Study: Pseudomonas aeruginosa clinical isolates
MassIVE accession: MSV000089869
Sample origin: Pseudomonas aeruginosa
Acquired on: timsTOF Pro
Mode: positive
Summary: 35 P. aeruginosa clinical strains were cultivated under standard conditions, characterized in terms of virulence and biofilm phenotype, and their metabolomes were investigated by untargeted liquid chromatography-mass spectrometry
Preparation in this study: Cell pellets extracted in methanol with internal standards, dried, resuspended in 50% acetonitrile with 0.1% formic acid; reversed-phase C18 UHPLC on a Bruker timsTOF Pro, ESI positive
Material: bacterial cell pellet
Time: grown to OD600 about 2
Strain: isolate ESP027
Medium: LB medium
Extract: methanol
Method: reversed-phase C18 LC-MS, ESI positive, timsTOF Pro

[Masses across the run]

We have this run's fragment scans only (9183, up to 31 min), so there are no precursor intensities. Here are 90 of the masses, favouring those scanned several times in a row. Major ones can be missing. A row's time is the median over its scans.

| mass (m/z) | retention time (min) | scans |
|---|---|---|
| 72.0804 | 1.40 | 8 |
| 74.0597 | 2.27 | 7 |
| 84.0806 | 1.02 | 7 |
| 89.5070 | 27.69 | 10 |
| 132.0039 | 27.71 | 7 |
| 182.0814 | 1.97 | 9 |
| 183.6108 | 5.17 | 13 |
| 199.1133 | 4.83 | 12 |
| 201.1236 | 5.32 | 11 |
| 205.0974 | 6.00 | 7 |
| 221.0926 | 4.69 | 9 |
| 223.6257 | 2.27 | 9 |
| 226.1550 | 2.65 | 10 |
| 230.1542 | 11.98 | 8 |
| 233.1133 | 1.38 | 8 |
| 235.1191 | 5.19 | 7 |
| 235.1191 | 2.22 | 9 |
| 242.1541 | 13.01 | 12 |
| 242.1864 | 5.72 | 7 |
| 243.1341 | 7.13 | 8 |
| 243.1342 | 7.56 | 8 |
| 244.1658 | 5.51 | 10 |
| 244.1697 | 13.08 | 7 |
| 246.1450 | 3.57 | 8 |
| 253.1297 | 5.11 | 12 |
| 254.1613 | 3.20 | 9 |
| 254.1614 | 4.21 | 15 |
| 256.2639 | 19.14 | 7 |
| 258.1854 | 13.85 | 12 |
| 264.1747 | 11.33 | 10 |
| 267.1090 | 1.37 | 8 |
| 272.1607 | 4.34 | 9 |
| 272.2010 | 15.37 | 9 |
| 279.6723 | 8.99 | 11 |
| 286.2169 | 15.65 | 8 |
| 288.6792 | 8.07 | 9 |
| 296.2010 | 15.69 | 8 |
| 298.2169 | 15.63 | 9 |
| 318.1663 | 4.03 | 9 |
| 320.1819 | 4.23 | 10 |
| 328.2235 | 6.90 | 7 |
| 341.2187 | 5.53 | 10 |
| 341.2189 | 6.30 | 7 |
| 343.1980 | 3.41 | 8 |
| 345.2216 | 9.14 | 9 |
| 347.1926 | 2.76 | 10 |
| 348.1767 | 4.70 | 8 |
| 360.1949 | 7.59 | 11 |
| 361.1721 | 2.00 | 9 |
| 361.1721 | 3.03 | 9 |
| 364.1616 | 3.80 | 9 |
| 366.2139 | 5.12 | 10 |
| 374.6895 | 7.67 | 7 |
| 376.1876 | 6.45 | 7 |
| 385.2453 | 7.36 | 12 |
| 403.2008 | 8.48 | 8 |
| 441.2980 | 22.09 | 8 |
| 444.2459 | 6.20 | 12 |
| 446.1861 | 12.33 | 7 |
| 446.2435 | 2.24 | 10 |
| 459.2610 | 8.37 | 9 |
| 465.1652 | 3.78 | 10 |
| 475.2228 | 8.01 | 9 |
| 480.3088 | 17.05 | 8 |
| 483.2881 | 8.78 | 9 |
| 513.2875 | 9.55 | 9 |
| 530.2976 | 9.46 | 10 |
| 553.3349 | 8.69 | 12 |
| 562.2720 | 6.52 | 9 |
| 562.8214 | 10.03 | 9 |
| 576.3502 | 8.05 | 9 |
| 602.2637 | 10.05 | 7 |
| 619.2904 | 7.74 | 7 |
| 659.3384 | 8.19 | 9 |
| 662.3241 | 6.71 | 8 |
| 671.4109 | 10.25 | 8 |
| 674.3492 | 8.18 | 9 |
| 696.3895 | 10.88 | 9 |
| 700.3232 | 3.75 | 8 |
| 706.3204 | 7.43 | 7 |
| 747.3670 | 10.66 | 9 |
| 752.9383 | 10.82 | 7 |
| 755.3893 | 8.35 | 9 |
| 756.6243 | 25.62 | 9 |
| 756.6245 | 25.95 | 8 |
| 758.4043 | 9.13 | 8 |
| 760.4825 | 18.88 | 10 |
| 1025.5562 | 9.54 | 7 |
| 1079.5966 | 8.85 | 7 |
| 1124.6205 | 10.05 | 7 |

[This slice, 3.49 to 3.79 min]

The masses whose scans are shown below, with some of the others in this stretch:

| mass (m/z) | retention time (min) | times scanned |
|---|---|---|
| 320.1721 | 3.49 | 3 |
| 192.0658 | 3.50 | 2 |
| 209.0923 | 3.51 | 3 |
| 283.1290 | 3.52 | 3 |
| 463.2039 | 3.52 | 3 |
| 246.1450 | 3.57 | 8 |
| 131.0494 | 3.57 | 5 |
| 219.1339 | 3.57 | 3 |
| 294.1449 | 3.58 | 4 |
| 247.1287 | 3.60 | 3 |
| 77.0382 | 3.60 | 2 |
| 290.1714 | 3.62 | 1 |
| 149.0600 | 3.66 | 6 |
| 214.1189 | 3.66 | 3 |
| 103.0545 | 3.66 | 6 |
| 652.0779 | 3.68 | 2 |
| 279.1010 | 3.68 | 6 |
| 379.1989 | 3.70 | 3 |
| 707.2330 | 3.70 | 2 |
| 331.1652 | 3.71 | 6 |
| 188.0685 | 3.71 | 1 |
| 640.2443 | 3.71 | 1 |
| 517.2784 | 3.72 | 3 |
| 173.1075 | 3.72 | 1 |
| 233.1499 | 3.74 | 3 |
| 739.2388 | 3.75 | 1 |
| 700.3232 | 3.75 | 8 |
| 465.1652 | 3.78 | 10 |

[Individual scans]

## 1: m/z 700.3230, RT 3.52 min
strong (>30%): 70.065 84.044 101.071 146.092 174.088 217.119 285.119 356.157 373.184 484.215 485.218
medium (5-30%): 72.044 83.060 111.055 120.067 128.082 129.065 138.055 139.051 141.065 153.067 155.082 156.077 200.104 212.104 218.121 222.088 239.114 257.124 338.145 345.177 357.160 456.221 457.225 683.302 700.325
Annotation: Fragments with one fitting formula: 174.088 C6H12N3O3+, 146.092 C5H12N3O2+, 101.071 C4H9N2O+, 84.044 C4H6NO+, 70.065 C4H8N+. Often a marker: 84.044 (glutamate or glutamine fragment), 70.065 (proline immonium); isomers are possible.

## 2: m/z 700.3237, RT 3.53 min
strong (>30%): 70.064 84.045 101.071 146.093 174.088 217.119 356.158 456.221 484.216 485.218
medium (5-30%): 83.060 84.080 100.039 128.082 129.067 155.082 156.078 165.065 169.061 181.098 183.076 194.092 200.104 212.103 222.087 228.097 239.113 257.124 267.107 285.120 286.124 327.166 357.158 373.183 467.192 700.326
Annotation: Fragments with one fitting formula: 174.088 C6H12N3O3+, 146.093 C5H12N3O2+, 129.067 C5H9N2O2+, 101.071 C4H9N2O+, 84.045 C4H6NO+. Often a marker: 84.045 (glutamate or glutamine fragment); isomers are possible.

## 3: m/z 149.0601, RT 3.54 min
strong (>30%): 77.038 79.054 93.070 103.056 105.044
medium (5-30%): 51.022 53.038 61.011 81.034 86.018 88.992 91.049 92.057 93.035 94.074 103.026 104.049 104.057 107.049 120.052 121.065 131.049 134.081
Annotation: Neutral losses: H2O to 131.049, CO to 121.065, C2H2O to 107.049, CH2O2 to 103.056. Assigned product ions: 107.049 C7H7O+, 93.070 C7H9+, 79.054 C6H7+, 77.038 C6H5+. C9H9O2+; most likely C9H8O2 as [M+H]+. No structure assigned.

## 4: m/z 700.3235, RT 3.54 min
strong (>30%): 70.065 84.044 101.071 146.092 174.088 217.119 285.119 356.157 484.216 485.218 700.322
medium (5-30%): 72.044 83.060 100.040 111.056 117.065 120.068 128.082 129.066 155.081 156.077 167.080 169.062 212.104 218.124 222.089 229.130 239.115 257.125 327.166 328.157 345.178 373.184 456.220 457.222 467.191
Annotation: Fragments with one fitting formula: 146.092 C5H12N3O2+, 129.066 C5H9N2O2+, 101.071 C4H9N2O+, 84.044 C4H6NO+, 70.065 C4H8N+. Often a marker: 84.044 (glutamate or glutamine fragment), 70.065 (proline immonium); isomers are possible.

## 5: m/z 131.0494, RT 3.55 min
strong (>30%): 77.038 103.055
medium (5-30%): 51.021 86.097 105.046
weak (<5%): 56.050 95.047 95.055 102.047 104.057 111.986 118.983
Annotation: Neutral losses: CO to 103.055. Fragments with one fitting formula: 103.055 C8H7+.

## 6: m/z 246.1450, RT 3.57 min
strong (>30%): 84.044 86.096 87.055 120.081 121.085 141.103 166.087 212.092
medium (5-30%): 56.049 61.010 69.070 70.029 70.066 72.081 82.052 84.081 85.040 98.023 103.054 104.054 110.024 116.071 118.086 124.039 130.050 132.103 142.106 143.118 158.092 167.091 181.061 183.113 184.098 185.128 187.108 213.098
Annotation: Tentatively Asn-Leu, CC(C)CC(NC(=O)C(N)CC(N)=O)C(=O)O or a related isomer (C10H19N3O4, [M+H]+). (p = 0.53)

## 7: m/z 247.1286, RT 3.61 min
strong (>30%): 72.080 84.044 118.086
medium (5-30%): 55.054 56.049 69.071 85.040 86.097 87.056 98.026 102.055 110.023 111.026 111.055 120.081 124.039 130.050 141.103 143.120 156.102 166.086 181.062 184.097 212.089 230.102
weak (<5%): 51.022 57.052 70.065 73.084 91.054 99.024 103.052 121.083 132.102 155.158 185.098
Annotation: Neutral losses: C5H7NO3 to 118.086. Fragment formulas: 118.086 C5H12NO2+, 84.044 C4H6NO+, 72.080 C4H10N+. [M+H]+ of C10H18N2O5; best candidate, uncertain: gamma-glutamylvaline, CC(C)C(NC(=O)CCC(N)C(=O)O)C(=O)O. (p = 0.65). Class: Carboxylic acids and derivatives.
Ranked candidates for C10H18N2O5 [M+H]+:
gamma-glutamylvaline, CC(C)C(NC(=O)CCC(N)C(=O)O)C(=O)O: 0.65
2-amino-5-[[(1S)-1-carboxybutyl]amino]-5-oxopentanoic acid, CCCC(NC(=O)CCC(N)C(=O)O)C(=O)O: 0.04
not listed: 0.31

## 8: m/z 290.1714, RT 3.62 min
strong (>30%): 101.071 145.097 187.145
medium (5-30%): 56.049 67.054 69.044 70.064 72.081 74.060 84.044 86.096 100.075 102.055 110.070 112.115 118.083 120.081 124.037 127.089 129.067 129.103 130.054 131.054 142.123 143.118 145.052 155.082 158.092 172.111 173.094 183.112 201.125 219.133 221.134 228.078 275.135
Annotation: Fragment formulas: 187.145 C9H19N2O2+, 145.097 C6H13N2O2+, 101.071 C4H9N2O+. Ion formula probably C12H24N3O5+. (p = 0.57). Class: Carboxylic acids and derivatives.
Ranked candidates for C12H23N3O5 [M+H]+:
Thr-Ala-Val, CC(NC(=O)C(N)C(C)O)C(=O)NC(C(=O)O)C(C)C: 0.15
Ala-Thr-Val, CC(N)C(=O)NC(C(=O)NC(C(=O)O)C(C)C)C(C)O: 0.11
not listed: 0.74

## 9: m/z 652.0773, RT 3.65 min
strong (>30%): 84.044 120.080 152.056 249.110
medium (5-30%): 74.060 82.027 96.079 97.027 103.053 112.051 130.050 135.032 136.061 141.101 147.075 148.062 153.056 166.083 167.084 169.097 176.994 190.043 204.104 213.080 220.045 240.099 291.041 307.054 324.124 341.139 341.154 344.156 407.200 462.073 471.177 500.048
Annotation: Fragments with one fitting formula: 169.097 C8H13N2O2+, 148.062 C6H6N5+, 130.050 C5H8NO3+, 84.044 C4H6NO+, 74.060 C3H8NO+. Often a marker: 84.044 (glutamate or glutamine fragment); isomers are possible.

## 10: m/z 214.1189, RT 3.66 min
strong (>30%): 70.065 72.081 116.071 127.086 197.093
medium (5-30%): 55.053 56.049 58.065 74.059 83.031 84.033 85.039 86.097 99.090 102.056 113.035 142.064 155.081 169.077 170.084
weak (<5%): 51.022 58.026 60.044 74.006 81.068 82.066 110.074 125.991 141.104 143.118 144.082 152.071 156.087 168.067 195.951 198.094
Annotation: Neutral losses: NH3 to 197.093. Assigned product ions: 127.086 C6H11N2O+, 116.071 C5H10NO2+, 72.081 C4H10N+. C9H16N3O3+; most likely C9H15N3O3 as [M+H]+. No structure assigned. (p = 0.84). Class: Carboxylic acids and derivatives.
Ranked candidates for C9H15N3O3 [M+H]+:
2-[(2S,5S)-3,6-dioxo-5-propan-2-ylpiperazin-2-yl]acetamide, CC(C)C1NC(=O)C(CC(N)=O)NC1=O (in silico): 0.12
not listed: 0.88

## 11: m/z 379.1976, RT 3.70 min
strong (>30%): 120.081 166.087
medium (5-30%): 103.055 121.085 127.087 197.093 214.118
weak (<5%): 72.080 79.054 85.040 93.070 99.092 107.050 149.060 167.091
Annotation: Fragment formulas: 214.118 C9H16N3O3+, 197.093 C9H13N2O3+, 166.087 C9H12NO2+, 127.087 C6H11N2O+, 120.081 C8H10N+, 103.055 C8H7+. Tentatively Asn-Val-Phe, CC(C)C(NC(=O)C(N)CC(N)=O)C(=O)NC(Cc1ccccc1)C(=O)O or a related isomer (C18H26N4O5, [M+H]+). (p = 0.51).
Ranked candidates for C18H26N4O5 [M+H]+:
Asn-Val-Phe, CC(C)C(NC(=O)C(N)CC(N)=O)C(=O)NC(Cc1ccccc1)C(=O)O: 0.32
not listed: 0.68

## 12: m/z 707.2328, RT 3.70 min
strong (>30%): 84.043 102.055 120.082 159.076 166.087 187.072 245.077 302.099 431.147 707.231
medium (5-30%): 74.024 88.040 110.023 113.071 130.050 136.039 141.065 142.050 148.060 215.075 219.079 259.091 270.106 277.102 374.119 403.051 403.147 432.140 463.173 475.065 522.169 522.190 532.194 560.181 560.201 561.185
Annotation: Fragments with one fitting formula: 159.076 C6H11N2O3+, 142.050 C6H8NO3+, 113.071 C5H9N2O+, 102.055 C4H8NO2+, 74.024 C2H4NO2+.

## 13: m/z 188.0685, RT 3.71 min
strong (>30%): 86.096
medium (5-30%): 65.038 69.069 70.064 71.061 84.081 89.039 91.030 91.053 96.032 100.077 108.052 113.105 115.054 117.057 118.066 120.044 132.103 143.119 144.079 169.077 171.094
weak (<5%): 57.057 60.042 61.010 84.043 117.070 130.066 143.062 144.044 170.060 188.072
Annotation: Ion formula probably C9H11NNaO2+. This scan alone may not settle the call. Much of the strong signal is not assigned to this ion.

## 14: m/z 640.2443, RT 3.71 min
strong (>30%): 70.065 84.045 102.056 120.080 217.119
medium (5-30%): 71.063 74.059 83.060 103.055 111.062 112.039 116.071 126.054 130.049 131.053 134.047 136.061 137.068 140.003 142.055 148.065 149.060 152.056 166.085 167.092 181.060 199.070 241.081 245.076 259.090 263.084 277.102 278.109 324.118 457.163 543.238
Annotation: Fragments with one fitting formula: 116.071 C5H10NO2+, 112.039 C5H6NO2+, 102.056 C4H8NO2+, 84.045 C4H6NO+, 70.065 C4H8N+. Often a marker: 84.045 (glutamate or glutamine fragment), 70.065 (proline immonium); isomers are possible.

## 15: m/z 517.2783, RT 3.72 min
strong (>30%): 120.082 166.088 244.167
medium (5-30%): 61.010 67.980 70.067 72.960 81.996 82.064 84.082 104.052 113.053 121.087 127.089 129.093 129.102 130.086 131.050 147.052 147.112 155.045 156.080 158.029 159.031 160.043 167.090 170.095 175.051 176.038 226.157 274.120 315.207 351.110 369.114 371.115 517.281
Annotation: C22H41N6O6S+; most likely C22H40N6O6S as [M+H]+. No structure assigned. (p = 0.90). Class: Polypeptides. This scan alone may not settle the call.
Ranked candidates for C22H40N6O6S [M+H]+:
CSCCC(NC(=O)C(C)N)C(=O)NC(C)C(=O)N1CCCC1C(=O)NC(CCCCN)C(=O)O (in silico): 0.11
not listed: 0.89

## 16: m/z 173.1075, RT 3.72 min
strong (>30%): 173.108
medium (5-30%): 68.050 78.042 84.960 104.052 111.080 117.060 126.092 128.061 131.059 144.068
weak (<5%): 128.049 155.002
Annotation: Neutral losses: C2H7N to 128.049. Composition C11H13N2+; not identified further. This scan alone may not settle the call.

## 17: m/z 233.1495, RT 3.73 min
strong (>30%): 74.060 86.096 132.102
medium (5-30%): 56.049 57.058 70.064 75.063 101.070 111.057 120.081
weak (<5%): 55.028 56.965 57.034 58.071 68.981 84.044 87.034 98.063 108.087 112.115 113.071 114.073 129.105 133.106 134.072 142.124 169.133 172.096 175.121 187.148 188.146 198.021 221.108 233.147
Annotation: Assigned ions: 132.102 C6H14NO2+, 86.096 C5H12N+, 74.060 C3H8NO+, 56.049 C3H6N+. C10H21N2O4+; most likely C10H20N2O4 as [M+H]+. No structure assigned. (p = 0.95) Class: Carboxylic acids and derivatives.

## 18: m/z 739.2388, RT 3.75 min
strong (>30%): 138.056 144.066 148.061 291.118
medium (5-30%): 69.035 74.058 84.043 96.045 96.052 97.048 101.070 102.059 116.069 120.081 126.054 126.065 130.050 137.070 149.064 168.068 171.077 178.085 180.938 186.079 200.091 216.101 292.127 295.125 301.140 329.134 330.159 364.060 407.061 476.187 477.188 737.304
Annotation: Fragments with one fitting formula: 148.061 C5H10NO4+, 144.066 C6H10NO3+, 130.050 C5H8NO3+, 120.081 C8H10N+. Often a marker: 120.081 (phenylalanine immonium); isomers are possible.

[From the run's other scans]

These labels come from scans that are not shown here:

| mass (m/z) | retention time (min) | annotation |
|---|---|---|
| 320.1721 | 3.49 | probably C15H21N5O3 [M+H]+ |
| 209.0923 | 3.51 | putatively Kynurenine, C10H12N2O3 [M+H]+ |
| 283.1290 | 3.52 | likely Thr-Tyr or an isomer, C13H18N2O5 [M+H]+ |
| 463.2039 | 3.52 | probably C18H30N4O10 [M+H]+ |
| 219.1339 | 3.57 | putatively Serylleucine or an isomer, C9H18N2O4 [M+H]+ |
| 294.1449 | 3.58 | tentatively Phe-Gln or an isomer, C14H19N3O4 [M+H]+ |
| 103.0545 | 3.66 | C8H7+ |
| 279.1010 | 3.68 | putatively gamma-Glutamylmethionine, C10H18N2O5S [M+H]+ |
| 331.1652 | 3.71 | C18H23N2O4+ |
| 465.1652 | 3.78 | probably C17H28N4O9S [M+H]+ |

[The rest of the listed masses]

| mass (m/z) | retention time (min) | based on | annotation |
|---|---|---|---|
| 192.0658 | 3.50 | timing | probably [M+H-NH3]+ of the molecule that gives 209.0923 (putatively Kynurenine) |
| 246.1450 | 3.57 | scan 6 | tentatively Asn-Leu or an isomer, C10H19N3O4 [M+H]+ |
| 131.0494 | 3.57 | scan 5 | unlabelled |
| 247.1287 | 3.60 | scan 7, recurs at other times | tentatively gamma-glutamylvaline, C10H18N2O5 [M+H]+ (perhaps background, or a peak's tail) |
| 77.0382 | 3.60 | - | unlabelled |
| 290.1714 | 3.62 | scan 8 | tentatively C12H24N3O5+ |
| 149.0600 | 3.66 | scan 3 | probably C9H8O2 [M+H]+ |
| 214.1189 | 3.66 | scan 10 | probably C9H15N3O3 [M+H]+ |
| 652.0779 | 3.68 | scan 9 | unlabelled |
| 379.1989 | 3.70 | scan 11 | tentatively Asn-Val-Phe or an isomer, C18H26N4O5 [M+H]+ |
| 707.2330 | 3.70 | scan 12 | unlabelled |
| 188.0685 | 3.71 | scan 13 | tentatively C9H11NNaO2+ (the spectrum may be mixed) |
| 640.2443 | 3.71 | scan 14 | unlabelled |
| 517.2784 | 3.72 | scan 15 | probably C22H40N6O6S [M+H]+ |
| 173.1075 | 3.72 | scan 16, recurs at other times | probably C11H13N2+ (perhaps background, or a peak's tail) |
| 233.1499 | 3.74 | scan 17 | probably C10H20N2O4 [M+H]+ |
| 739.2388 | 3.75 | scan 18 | unlabelled |
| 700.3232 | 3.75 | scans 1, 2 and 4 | unlabelled |

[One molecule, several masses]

- At 3.51 min, 2 masses probably come from one molecule, putatively Kynurenine (C10H12N2O3): 209.0923 [M+H]+ and 192.0658 [M+H-NH3]+.